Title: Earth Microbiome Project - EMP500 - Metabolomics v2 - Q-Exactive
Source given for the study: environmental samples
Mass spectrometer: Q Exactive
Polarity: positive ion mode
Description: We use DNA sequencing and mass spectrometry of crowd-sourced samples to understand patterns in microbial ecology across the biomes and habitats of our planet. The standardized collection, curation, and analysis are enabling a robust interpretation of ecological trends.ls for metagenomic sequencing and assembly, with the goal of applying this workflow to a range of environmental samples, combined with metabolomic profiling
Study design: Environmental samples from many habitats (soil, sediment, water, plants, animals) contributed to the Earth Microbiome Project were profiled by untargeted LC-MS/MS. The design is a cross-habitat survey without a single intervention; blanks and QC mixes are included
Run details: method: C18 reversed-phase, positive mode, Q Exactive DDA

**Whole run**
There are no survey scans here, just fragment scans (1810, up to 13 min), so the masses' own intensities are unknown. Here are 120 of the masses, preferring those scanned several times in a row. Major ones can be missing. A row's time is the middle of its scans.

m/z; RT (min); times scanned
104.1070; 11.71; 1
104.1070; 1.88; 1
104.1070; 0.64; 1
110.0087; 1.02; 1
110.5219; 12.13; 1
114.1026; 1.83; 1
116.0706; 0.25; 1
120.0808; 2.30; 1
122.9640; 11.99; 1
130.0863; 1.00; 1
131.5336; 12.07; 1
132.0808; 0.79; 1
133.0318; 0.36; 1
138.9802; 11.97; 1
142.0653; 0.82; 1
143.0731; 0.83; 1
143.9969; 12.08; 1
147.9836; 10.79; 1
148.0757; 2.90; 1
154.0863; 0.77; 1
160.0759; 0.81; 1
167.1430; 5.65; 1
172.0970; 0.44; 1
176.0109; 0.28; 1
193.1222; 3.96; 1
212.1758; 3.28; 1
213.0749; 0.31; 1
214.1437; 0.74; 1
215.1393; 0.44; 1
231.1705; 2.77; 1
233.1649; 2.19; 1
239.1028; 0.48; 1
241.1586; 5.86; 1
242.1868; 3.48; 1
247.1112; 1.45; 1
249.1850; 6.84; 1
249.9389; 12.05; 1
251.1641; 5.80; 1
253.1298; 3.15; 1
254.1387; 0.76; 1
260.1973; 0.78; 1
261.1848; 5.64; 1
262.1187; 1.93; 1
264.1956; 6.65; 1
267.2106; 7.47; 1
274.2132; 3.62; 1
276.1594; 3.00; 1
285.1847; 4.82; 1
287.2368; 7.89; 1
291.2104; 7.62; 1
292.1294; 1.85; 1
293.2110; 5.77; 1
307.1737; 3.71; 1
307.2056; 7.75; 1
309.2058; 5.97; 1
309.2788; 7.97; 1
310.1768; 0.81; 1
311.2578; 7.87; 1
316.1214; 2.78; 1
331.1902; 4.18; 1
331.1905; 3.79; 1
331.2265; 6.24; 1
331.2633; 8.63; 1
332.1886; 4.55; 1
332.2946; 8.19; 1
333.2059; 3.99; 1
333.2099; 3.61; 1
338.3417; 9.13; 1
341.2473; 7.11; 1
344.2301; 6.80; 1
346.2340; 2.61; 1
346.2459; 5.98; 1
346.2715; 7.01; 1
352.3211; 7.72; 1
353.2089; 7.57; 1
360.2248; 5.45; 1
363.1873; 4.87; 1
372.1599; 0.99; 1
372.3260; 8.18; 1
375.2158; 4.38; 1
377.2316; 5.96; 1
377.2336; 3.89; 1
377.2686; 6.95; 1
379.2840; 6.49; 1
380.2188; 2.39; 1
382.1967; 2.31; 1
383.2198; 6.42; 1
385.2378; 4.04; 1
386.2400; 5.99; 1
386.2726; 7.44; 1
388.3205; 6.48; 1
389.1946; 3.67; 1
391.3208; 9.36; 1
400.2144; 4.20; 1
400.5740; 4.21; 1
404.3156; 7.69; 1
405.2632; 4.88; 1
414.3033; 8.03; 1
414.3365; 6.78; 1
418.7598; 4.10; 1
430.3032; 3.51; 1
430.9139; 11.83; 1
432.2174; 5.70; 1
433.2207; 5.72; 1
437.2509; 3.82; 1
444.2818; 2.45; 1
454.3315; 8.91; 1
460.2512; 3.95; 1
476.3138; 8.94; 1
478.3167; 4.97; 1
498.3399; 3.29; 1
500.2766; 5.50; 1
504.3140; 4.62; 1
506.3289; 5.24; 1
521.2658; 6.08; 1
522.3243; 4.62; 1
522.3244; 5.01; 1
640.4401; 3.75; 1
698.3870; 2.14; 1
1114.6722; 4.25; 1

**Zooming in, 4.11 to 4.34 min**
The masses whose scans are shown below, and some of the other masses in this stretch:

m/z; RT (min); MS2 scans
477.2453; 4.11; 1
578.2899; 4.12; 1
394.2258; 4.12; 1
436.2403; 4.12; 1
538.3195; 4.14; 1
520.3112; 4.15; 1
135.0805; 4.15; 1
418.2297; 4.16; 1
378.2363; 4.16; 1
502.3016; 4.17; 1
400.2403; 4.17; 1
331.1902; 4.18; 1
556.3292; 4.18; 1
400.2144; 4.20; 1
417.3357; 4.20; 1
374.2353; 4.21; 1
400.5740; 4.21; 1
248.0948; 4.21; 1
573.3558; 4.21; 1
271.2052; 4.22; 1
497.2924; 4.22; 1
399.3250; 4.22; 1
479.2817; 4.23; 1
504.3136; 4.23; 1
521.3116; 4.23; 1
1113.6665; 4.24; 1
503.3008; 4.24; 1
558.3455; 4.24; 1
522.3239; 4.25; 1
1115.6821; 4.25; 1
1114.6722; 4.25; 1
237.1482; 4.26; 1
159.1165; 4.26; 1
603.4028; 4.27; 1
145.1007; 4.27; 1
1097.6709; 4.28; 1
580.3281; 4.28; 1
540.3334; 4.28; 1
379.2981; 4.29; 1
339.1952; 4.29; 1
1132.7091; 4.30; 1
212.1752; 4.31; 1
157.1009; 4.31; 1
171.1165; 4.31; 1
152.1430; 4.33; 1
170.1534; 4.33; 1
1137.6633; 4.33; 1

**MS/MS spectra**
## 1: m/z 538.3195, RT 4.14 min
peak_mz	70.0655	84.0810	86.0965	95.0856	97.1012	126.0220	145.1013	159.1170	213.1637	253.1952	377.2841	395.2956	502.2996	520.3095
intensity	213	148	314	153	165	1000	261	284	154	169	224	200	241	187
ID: C29H48NO6S+; most likely C29H47NO6S as [M+H]+. No structure assigned. Estimated probability 0.75. Class: Steroids and steroid derivatives.
Annotated peaks: 70.0655 C4H8N+; 84.0810 C5H10N+; 86.0965 C5H12N+; 95.0856 C7H11+; 97.1012 C7H13+; 126.0220 C2H8NO3S+; 145.1013 C11H13+; 159.1170 C12H15+; 213.1637 C16H21+; 253.1952 C19H25+; 377.2841 C27H37O+; 395.2956 C27H39O2+; 502.2996 C29H44NO4S+; 520.3095 C29H46NO5S+
Ranked candidates: CC(CCCC(C)C1CCC2C3C(=O)CC4CC(=O)CCC4(C)C3CCC12C)C(=O)NCCS(=O)(=O)O as [M+H]+ (in silico) 0.08; CC(CCCC(C)C1CC(O)C2C3CC(O)C4(O)CC(O)CCC4(C)C3CCC12C)C(=O)NCCS(=O)(=O)O as [M+H-2H2O]+ 0.05; something else 0.87

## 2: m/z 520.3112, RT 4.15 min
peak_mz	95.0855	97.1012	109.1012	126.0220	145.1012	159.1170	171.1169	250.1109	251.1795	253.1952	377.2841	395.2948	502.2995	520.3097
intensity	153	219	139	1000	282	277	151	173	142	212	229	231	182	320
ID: Ion formula probably C29H46NO5S+. This ion alone may not settle the call. Estimated probability 0.78.
Annotated peaks: 95.0855 C7H11+; 97.1012 C7H13+; 109.1012 C8H13+; 126.0220 C2H8NO3S+; 145.1012 C11H13+; 159.1170 C12H15+; 171.1169 C13H15+; 250.1109 C10H20NO4S+; 251.1795 C19H23+; 253.1952 C19H25+; 377.2841 C27H37O+; 395.2948 C27H39O2+; 502.2995 C29H44NO4S+; 520.3097 C29H46NO5S+ precursor

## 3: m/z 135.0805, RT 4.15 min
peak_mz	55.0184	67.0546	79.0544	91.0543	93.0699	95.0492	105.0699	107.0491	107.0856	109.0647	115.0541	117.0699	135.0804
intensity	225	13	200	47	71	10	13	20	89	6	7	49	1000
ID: Ion formula C9H11O+; adduct and structure open. Estimated probability 0.99.
Annotated peaks: 55.0184 C3H3O+; 67.0546 C5H7+; 79.0544 C6H7+; 91.0543 C7H7+; 93.0699 C7H9+; 95.0492 C6H7O+; 105.0699 C8H9+; 107.0491 C7H7O+; 107.0856 C8H11+; 117.0699 C9H9+; 135.0804 C9H11O+ precursor

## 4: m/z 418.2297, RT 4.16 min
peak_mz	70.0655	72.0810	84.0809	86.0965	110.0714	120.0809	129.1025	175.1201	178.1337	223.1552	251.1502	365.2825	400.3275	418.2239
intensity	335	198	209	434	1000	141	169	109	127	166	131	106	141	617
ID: Low-mass fragments fit 129.1025 C6H13N2O+, 120.0809 C8H10N+, 110.0714 C5H8N3+, 86.0965 C5H12N+, 84.0809 C5H10N+, 72.0810 C4H10N+, 70.0655 C4H8N+. Candidate ion formulas, none certain: C17H32N5O7+ 0.17. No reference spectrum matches.

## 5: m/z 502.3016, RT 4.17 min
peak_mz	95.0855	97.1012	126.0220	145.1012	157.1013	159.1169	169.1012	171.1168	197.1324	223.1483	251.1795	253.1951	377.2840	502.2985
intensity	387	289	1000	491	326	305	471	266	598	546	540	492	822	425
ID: Low-mass fragments fit 171.1168 C13H15+, 169.1012 C13H13+, 159.1169 C12H15+, 157.1013 C12H13+, 145.1012 C11H13+, 97.1012 C7H13+, 95.0855 C7H11+. No confident formula. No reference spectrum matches.

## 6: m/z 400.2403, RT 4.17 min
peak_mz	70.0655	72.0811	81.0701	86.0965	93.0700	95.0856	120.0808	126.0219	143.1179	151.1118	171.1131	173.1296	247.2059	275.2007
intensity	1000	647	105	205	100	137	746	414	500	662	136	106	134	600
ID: Low-mass fragments fit 171.1131 C8H15N2O2+, 151.1118 C10H15O+, 143.1179 C7H15N2O+, 120.0808 C8H10N+, 95.0856 C7H11+, 93.0700 C7H9+, 86.0965 C5H12N+, 81.0701 C6H9+, 72.0811 C4H10N+, 70.0655 C4H8N+. No confident formula. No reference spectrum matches.

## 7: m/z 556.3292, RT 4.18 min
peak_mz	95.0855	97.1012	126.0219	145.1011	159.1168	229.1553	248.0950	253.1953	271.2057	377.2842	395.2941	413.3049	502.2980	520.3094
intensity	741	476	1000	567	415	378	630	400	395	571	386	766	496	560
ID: Ion formula C29H50NO7S+; adduct and structure open. Estimated probability 0.98. Class: Steroids and steroid derivatives.
Annotated peaks: 95.0855 C7H11+; 97.1012 C7H13+; 126.0219 C2H8NO3S+; 145.1011 C11H13+; 159.1168 C12H15+; 248.0950 C10H18NO4S+; 253.1953 C19H25+; 271.2057 C19H27O+; 377.2842 C27H37O+; 395.2941 C27H39O2+; 413.3049 C27H41O3+; 502.2980 C29H44NO4S+; 520.3094 C29H46NO5S+

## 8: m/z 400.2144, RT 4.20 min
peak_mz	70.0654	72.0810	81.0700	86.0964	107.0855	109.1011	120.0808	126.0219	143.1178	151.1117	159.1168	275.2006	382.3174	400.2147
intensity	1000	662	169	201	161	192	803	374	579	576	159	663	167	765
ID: Low-mass fragments fit 159.1168 C12H15+, 151.1117 C10H15O+, 143.1178 C7H15N2O+, 120.0808 C8H10N+, 109.1011 C8H13+, 107.0855 C8H11+, 86.0964 C5H12N+, 81.0700 C6H9+, 72.0810 C4H10N+, 70.0654 C4H8N+. Candidate ion formulas, none certain: C22H31N3O2P+ 0.20. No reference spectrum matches.

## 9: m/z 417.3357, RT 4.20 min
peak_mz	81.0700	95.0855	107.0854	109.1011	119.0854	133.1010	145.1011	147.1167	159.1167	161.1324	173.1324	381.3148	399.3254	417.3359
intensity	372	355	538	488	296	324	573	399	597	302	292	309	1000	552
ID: Ion formula C27H45O3+; adduct and structure open. Estimated probability 1.00. Class: Steroids and steroid derivatives.
Annotated peaks: 81.0700 C6H9+; 95.0855 C7H11+; 107.0854 C8H11+; 109.1011 C8H13+; 119.0854 C9H11+; 133.1010 C10H13+; 145.1011 C11H13+; 147.1167 C11H15+; 159.1167 C12H15+; 161.1324 C12H17+; 173.1324 C13H17+; 381.3148 C27H41O+; 399.3254 C27H43O2+; 417.3359 C27H45O3+ precursor

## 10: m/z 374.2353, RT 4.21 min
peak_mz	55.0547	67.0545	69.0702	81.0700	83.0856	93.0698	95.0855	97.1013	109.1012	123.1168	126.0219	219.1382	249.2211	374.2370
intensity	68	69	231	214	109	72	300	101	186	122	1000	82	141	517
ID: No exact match. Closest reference: FA 18:2 amide of taurine ([M+H]+ 388.2516), shifted by -14.0157 (-CH2). Ion C19H36NO4S+, neutral C19H35NO4S. Most simply one CH2 fewer (demethylated form or lower homolog), position undetermined. The link is tentative.
Annotated peaks: 55.0547 C4H7+; 67.0545 C5H7+; 69.0702 C5H9+; 81.0700 C6H9+; 83.0856 C6H11+; 93.0698 C7H9+; 95.0855 C7H11+; 97.1013 C7H13+; 109.1012 C8H13+; 123.1168 C9H15+; 126.0219 C2H8NO3S+; 249.2211 C17H29O+; 374.2370 C19H36NO4S+ precursor

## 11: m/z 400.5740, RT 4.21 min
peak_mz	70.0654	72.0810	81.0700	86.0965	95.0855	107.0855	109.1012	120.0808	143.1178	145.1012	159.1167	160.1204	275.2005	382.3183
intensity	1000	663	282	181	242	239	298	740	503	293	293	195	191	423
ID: Low-mass fragments fit 159.1167 C12H15+, 145.1012 C11H13+, 143.1178 C7H15N2O+, 120.0808 C8H10N+, 109.1012 C8H13+, 107.0855 C8H11+, 95.0855 C7H11+, 86.0965 C5H12N+, 81.0700 C6H9+, 72.0810 C4H10N+, 70.0654 C4H8N+. No confident formula. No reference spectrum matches.

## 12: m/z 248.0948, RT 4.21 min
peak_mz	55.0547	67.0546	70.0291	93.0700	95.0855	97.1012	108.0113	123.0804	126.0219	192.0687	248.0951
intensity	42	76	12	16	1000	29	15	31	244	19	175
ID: C10H18NO4S+; most likely C10H17NO4S as [M+H]+. No structure assigned. Estimated probability 0.85.
Annotated peaks: 55.0547 C4H7+; 67.0546 C5H7+; 95.0855 C7H11+; 126.0219 C2H8NO3S+; 248.0951 C10H18NO4S+ precursor

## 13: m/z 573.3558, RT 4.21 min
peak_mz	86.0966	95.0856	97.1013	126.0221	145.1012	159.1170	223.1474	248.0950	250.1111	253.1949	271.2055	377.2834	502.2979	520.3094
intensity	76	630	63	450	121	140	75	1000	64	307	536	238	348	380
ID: Ion formula probably C29H53N2O7S+. This ion alone may not settle the call. Estimated probability 0.77.
Annotated peaks: 86.0966 C5H12N+; 95.0856 C7H11+; 97.1013 C7H13+; 126.0221 C2H8NO3S+; 145.1012 C11H13+; 159.1170 C12H15+; 248.0950 C10H18NO4S+; 250.1111 C10H20NO4S+; 253.1949 C19H25+; 271.2055 C19H27O+; 502.2979 C29H44NO4S+; 520.3094 C29H46NO5S+

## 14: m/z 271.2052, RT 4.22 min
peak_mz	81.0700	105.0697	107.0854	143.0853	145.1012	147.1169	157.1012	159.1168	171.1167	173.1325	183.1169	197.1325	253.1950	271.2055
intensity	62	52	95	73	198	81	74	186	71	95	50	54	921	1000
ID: Ion formula C19H27O+; adduct and structure open. Estimated probability 1.00. Class: Steroids and steroid derivatives.
Annotated peaks: 81.0700 C6H9+; 105.0697 C8H9+; 107.0854 C8H11+; 143.0853 C11H11+; 145.1012 C11H13+; 147.1169 C11H15+; 157.1012 C12H13+; 159.1168 C12H15+; 171.1167 C13H15+; 173.1325 C13H17+; 183.1169 C14H15+; 197.1325 C15H17+; 253.1950 C19H25+; 271.2055 C19H27O+ precursor

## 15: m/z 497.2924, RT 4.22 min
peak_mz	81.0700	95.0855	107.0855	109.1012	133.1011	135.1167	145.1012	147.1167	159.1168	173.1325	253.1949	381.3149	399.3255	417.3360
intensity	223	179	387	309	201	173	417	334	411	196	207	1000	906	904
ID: Ion formula C27H45O6S+; adduct and structure open. Estimated probability 1.00. Class: Steroids and steroid derivatives.
Annotated peaks: 81.0700 C6H9+; 95.0855 C7H11+; 107.0855 C8H11+; 109.1012 C8H13+; 133.1011 C10H13+; 135.1167 C10H15+; 145.1012 C11H13+; 147.1167 C11H15+; 159.1168 C12H15+; 173.1325 C13H17+; 253.1949 C19H25+; 399.3255 C27H43O2+; 417.3360 C27H45O3+

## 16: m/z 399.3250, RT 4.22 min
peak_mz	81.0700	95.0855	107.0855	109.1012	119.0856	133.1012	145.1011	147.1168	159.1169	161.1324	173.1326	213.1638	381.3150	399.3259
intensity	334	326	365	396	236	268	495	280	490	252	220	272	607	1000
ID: Formula only (level 4): ion C27H43O2+; adduct uncertain.
Annotated peaks: 81.0700 C6H9+; 95.0855 C7H11+; 107.0855 C8H11+; 109.1012 C8H13+; 119.0856 C9H11+; 133.1012 C10H13+; 145.1011 C11H13+; 147.1168 C11H15+; 159.1169 C12H15+; 161.1324 C12H17+; 173.1326 C13H17+; 213.1638 C16H21+; 381.3150 C27H41O+; 399.3259 C27H43O2+ precursor

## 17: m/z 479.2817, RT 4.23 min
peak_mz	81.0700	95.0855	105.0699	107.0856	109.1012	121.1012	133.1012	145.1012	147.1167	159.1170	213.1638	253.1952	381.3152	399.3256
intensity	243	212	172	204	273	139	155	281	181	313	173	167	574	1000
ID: C27H43O5S+; most likely C27H46O7S as [M+H-2H2O]+. No structure assigned. Estimated probability 0.81. Class: Steroids and steroid derivatives.
Annotated peaks: 81.0700 C6H9+; 95.0855 C7H11+; 105.0699 C8H9+; 107.0856 C8H11+; 109.1012 C8H13+; 121.1012 C9H13+; 133.1012 C10H13+; 145.1012 C11H13+; 147.1167 C11H15+; 159.1170 C12H15+; 213.1638 C16H21+; 253.1952 C19H25+; 381.3152 C27H41O+; 399.3256 C27H43O2+

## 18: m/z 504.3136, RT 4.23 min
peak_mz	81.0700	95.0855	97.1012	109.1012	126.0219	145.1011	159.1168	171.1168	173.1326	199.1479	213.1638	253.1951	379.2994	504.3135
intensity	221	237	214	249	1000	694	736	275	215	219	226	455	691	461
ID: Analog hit: FA 22:6 amide of taurine | [M+H]+ | delta +68.0626 | +C5H8. So [M+H]+ of C29H45NO4S. Treat the relationship as a lead only.
Annotated peaks: 95.0855 C7H11+; 109.1012 C8H13+; 126.0219 C2H8NO3S+; 145.1011 C11H13+; 159.1168 C12H15+; 171.1168 C13H15+; 173.1326 C13H17+; 199.1479 C15H19+; 213.1638 C16H21+; 253.1951 C19H25+; 379.2994 C27H39O+; 504.3135 C29H46NO4S+ precursor

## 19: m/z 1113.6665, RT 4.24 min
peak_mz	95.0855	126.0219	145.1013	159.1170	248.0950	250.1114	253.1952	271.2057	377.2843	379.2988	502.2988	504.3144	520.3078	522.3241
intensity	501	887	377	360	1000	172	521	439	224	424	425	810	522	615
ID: Low-mass fragments fit 159.1170 C12H15+, 145.1013 C11H13+, 95.0855 C7H11+. No confident formula. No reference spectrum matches.

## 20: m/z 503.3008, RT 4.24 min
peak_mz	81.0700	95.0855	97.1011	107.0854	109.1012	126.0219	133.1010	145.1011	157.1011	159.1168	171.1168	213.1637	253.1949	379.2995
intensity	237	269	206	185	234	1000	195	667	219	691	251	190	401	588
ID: Ion formula probably C29H43O7+. This ion alone may not settle the call. Estimated probability 0.71.
Annotated peaks: 81.0700 C6H9+; 95.0855 C7H11+; 97.1011 C7H13+; 107.0854 C8H11+; 109.1012 C8H13+; 133.1010 C10H13+; 145.1011 C11H13+; 157.1011 C12H13+; 159.1168 C12H15+; 171.1168 C13H15+; 213.1637 C16H21+; 253.1949 C19H25+; 379.2995 C27H39O+

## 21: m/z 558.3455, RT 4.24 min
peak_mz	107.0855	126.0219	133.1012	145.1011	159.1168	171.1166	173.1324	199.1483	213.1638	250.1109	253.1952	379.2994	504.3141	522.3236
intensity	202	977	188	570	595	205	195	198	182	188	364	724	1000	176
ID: Level 3: related to the [M+H]+ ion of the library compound, CC(CCCNCCS(=O)(=O)O)C1CCC2C3C(O)CC4CC(O)CCC4(C)C3CC(O)C12C, with +C3H4O (+56.0262 Da). Formula C29H51NO7S, [M+H]+. Treat the relationship as a lead only.
Annotated peaks: 107.0855 C8H11+; 126.0219 C2H8NO3S+; 133.1012 C10H13+; 145.1011 C11H13+; 159.1168 C12H15+; 171.1166 C13H15+; 173.1324 C13H17+; 199.1483 C15H19+; 213.1638 C16H21+; 250.1109 C10H20NO4S+; 253.1952 C19H25+; 379.2994 C27H39O+; 504.3141 C29H46NO4S+; 522.3236 C29H48NO5S+

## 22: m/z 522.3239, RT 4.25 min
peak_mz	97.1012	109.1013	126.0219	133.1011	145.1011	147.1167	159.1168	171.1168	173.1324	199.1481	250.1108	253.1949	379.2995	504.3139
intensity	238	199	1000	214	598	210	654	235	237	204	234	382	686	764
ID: Elutes with scan 21, and together they fit one molecule, C29H51NO7S, as [M+H]+ there and [M+H-2H2O]+ here. That would make the ion C29H48NO5S+.
Annotated peaks: 109.1013 C8H13+; 126.0219 C2H8NO3S+; 133.1011 C10H13+; 145.1011 C11H13+; 147.1167 C11H15+; 159.1168 C12H15+; 171.1168 C13H15+; 173.1324 C13H17+; 199.1481 C15H19+; 250.1108 C10H20NO4S+; 253.1949 C19H25+; 379.2995 C27H39O+; 504.3139 C29H46NO4S+

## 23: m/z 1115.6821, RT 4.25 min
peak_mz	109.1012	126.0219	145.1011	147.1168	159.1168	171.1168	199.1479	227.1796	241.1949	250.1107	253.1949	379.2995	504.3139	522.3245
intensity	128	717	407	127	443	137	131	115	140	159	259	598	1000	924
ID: Elutes with scan 21, and together they fit one molecule, C29H51NO7S, as [M+H]+ there and [2M+H]+ here. So this ion is probably C58H103N2O14S2+.
Annotated peaks: 109.1012 C8H13+; 126.0219 C2H8NO3S+; 145.1011 C11H13+; 147.1168 C11H15+; 159.1168 C12H15+; 171.1168 C13H15+; 199.1479 C15H19+; 227.1796 C17H23+; 241.1949 C18H25+; 250.1107 C10H20NO4S+; 253.1949 C19H25+; 504.3139 C29H46NO4S+

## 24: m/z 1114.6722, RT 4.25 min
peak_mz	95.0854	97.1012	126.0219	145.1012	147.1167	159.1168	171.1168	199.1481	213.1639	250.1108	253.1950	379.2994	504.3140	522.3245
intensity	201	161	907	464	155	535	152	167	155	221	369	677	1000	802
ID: Low-mass fragments fit 171.1168 C13H15+, 159.1168 C12H15+, 147.1167 C11H15+, 145.1012 C11H13+, 97.1012 C7H13+, 95.0854 C7H11+. No confident formula. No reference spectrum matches.

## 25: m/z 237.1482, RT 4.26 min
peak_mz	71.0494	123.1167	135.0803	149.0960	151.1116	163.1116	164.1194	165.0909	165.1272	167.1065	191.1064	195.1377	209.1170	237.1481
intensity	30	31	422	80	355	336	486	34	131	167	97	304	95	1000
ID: Ion formula C14H21O3+; adduct and structure open. Estimated probability 0.98.
Annotated peaks: 71.0494 C4H7O+; 123.1167 C9H15+; 135.0803 C9H11O+; 149.0960 C10H13O+; 151.1116 C10H15O+; 163.1116 C11H15O+; 164.1194 C11H16O+•; 165.0909 C10H13O2+; 165.1272 C11H17O+; 167.1065 C10H15O2+; 191.1064 C12H15O2+; 195.1377 C12H19O2+; 209.1170 C12H17O3+; 237.1481 C14H21O3+ precursor

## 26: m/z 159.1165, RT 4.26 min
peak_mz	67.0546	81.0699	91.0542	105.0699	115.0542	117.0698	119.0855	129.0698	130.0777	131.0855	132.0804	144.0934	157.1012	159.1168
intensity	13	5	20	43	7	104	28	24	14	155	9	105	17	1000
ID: Ion formula C12H15+; adduct and structure open. May be an in-source fragment. Estimated probability 1.00.
Annotated peaks: 67.0546 C5H7+; 91.0542 C7H7+; 105.0699 C8H9+; 115.0542 C9H7+; 117.0698 C9H9+; 119.0855 C9H11+; 129.0698 C10H9+; 131.0855 C10H11+; 144.0934 C11H12+•; 159.1168 C12H15+ precursor

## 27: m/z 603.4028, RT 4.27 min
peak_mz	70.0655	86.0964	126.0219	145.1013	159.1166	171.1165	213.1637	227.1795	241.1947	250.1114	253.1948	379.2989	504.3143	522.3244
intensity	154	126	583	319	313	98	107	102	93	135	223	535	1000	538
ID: Ion formula probably C31H59N2O7S+. Estimated probability 0.57.
Annotated peaks: 70.0655 C4H8N+; 86.0964 C5H12N+; 126.0219 C2H8NO3S+; 145.1013 C11H13+; 159.1166 C12H15+; 171.1165 C13H15+; 213.1637 C16H21+; 227.1795 C17H23+; 241.1947 C18H25+; 250.1114 C10H20NO4S+; 253.1948 C19H25+; 379.2989 C19H43N2O3S+; 504.3143 C29H46NO4S+; 522.3244 C29H48NO5S+

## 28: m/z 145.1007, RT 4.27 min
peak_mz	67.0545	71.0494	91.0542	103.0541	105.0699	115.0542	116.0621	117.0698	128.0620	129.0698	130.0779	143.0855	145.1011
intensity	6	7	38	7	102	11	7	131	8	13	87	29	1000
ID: Ion formula C11H13+; adduct and structure open. May be an in-source fragment. Estimated probability 1.00.
Annotated peaks: 67.0545 C5H7+; 91.0542 C7H7+; 103.0541 C8H7+; 105.0699 C8H9+; 115.0542 C9H7+; 117.0698 C9H9+; 129.0698 C10H9+; 130.0779 C10H10+•; 145.1011 C11H13+ precursor

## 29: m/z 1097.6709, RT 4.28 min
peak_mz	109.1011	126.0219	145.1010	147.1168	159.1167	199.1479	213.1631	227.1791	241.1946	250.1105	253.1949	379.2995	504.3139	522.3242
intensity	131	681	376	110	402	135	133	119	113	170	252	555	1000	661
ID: Low-mass fragments fit 159.1167 C12H15+, 147.1168 C11H15+, 145.1010 C11H13+, 109.1011 C8H13+. No confident formula. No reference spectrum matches.

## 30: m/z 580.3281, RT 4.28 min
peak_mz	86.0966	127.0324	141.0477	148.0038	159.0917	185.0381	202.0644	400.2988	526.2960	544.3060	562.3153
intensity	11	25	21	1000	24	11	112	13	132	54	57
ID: Elutes with scan 21, and together they fit one molecule, C29H51NO7S, as [M+H]+ there and [M+Na]+ here. [M+Na]+ of C29H51NO7S; a weak lead is CC(CCCC(C)C1CCC2C3C(O)CC4CC(O)CCC4(C)C3CC(O)C12C)C(=O)NCCS(=O)(=O)O or something close to it. Estimated probability 0.51. Class: Steroids and steroid derivatives.
Annotated peaks: 202.0644 C15H8N+; 562.3153 C29H49NNaO6S+

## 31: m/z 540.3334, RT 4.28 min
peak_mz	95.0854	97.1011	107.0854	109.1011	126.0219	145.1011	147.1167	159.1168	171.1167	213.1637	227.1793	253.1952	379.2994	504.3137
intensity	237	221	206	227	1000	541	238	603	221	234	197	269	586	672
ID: Comes out with scan 21, and the two masses fit one molecule, C29H51NO7S, as [M+H]+ there and [M+H-H2O]+ here. That would make the ion C29H50NO6S+.
Annotated peaks: 95.0854 C7H11+; 97.1011 C7H13+; 107.0854 C8H11+; 109.1011 C8H13+; 126.0219 C2H8NO3S+; 145.1011 C11H13+; 147.1167 C11H15+; 159.1168 C12H15+; 171.1167 C13H15+; 213.1637 C16H21+; 227.1793 C17H23+; 253.1952 C19H25+; 379.2994 C27H39O+

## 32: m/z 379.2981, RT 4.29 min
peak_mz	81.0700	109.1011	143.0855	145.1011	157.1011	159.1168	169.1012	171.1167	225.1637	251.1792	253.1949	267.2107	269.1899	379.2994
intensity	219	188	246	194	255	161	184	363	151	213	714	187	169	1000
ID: Ion formula C27H39O+; adduct and structure open. Estimated probability 0.99. Class: Steroids and steroid derivatives.
Annotated peaks: 81.0700 C6H9+; 109.1011 C8H13+; 143.0855 C11H11+; 145.1011 C11H13+; 157.1011 C12H13+; 159.1168 C12H15+; 169.1012 C13H13+; 171.1167 C13H15+; 225.1637 C17H21+; 251.1792 C19H23+; 253.1949 C19H25+; 267.2107 C20H27+; 269.1899 C19H25O+; 379.2994 C27H39O+ precursor

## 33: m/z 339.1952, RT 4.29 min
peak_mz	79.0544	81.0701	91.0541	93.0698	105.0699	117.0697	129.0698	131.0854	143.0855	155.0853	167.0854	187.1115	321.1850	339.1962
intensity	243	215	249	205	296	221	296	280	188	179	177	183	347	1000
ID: Ion formula C22H27O3+; adduct and structure open. Estimated probability 1.00.
Annotated peaks: 79.0544 C6H7+; 81.0701 C6H9+; 91.0541 C7H7+; 93.0698 C7H9+; 105.0699 C8H9+; 117.0697 C9H9+; 129.0698 C10H9+; 131.0854 C10H11+; 143.0855 C11H11+; 155.0853 C12H11+; 167.0854 C13H11+; 187.1115 C13H15O+; 321.1850 C22H25O2+; 339.1962 C22H27O3+ precursor

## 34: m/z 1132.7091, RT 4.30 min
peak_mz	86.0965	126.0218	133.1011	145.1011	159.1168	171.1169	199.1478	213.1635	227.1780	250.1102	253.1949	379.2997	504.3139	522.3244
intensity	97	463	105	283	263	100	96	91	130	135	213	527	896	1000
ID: Elutes with scan 21, and the two masses fit one molecule, C29H51NO7S, as [M+H]+ there and [2M+NH4]+ here. That would make the ion C58H106N3O14S2+.
Annotated peaks: 86.0965 C5H12N+; 126.0218 C2H8NO3S+; 133.1011 C10H13+; 145.1011 C11H13+; 159.1168 C12H15+; 171.1169 C13H15+; 199.1478 C15H19+; 213.1635 C16H21+; 250.1102 C10H20NO4S+; 253.1949 C19H25+

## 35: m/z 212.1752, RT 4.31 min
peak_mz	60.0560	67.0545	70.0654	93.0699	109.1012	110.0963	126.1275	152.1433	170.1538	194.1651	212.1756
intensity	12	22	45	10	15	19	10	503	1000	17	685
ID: C11H22N3O+; most likely C11H21N3O as [M+H]+. No structure assigned. Estimated probability 0.82.
Annotated peaks: 70.0654 C4H8N+; 152.1433 C10H18N+; 170.1538 C10H20NO+; 212.1756 C11H22N3O+ precursor

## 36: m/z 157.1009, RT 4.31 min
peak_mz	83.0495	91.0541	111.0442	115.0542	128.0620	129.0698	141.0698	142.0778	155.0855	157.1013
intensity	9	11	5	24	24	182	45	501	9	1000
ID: Ion formula C12H13+; adduct and structure open. Estimated probability 1.00.
Annotated peaks: 115.0542 C9H7+; 129.0698 C10H9+; 141.0698 C11H9+; 142.0778 C11H10+•; 157.1013 C12H13+ precursor

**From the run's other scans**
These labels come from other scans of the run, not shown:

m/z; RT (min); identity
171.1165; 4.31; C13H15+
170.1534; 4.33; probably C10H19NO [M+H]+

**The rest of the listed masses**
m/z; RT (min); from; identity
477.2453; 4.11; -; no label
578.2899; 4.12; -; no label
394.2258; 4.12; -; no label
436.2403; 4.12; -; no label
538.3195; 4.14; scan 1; probably C29H47NO6S [M+H]+
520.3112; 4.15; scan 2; tentatively C29H46NO5S+
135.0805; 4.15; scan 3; C9H11O+
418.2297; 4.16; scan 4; no label
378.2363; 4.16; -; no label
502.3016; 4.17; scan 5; no label
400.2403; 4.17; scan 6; no label
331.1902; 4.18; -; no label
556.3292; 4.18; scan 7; C29H50NO7S+
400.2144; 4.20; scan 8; no label
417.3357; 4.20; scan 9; C27H45O3+
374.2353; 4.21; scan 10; probably C19H35NO4S [M+H]+
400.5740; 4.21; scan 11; no label
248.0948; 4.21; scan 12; probably C10H17NO4S [M+H]+
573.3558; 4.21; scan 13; tentatively C29H53N2O7S+
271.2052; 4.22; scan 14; C19H27O+
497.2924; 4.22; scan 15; C27H45O6S+
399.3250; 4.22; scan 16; C27H43O2+
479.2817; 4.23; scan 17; probably C27H46O7S [M+H-2H2O]+
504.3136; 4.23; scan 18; probably C29H45NO4S [M+H]+
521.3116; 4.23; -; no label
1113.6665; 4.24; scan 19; no label
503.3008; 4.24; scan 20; tentatively C29H43O7+
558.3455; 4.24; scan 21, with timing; probably [M+H]+ of the molecule that gives 580.3281 (C29H51NO7S)
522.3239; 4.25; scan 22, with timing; probably [M+H-2H2O]+ of the molecule that gives 1115.6821 (C29H51NO7S)
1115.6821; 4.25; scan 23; probably C29H51NO7S [2M+H]+
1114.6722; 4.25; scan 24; no label
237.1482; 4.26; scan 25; C14H21O3+
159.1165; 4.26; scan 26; C12H15+
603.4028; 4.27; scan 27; tentatively C31H59N2O7S+
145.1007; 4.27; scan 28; C11H13+
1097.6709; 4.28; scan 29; no label
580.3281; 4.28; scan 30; tentatively CC(CCCC(C)C1CCC2C3C(O)CC4CC(O)CCC4(C)C3CC(O)C12C)C(=O)NCCS(=O)(=O)O or an isomer, C29H51NO7S [M+Na]+
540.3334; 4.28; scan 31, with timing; probably [M+H-H2O]+ of the molecule that gives 1115.6821 (C29H51NO7S)
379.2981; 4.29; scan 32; C27H39O+
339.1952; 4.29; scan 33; C22H27O3+
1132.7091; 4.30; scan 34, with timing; probably [2M+NH4]+ of the molecule that gives 1115.6821 (C29H51NO7S)
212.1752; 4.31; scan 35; probably C11H21N3O [M+H]+
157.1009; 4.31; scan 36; C12H13+
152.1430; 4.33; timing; probably [M+H-H2O]+ of the molecule that gives 170.1534 (C10H19NO)
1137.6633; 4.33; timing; probably [2M+Na]+ of the molecule that gives 580.3281 (C29H51NO7S)

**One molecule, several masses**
- At 4.25 min, 4 masses probably come from one molecule, C29H51NO7S: 1115.6821 [2M+H]+, 540.3334 [M+H-H2O]+, 522.3239 [M+H-2H2O]+ and 1132.7091 [2M+NH4]+.
- At 4.28 min, 3 masses probably come from one molecule, tentatively CC(CCCC(C)C1CCC2C3C(O)CC4CC(O)CCC4(C)C3CC(O)C12C)C(=O)NCCS(=O)(=O)O or an isomer (C29H51NO7S): 580.3281 [M+Na]+, 558.3455 [M+H]+ and 1137.6633 [2M+Na]+.
- At 4.33 min, 2 masses probably come from one molecule, C10H19NO: 170.1534 [M+H]+ and 152.1430 [M+H-H2O]+.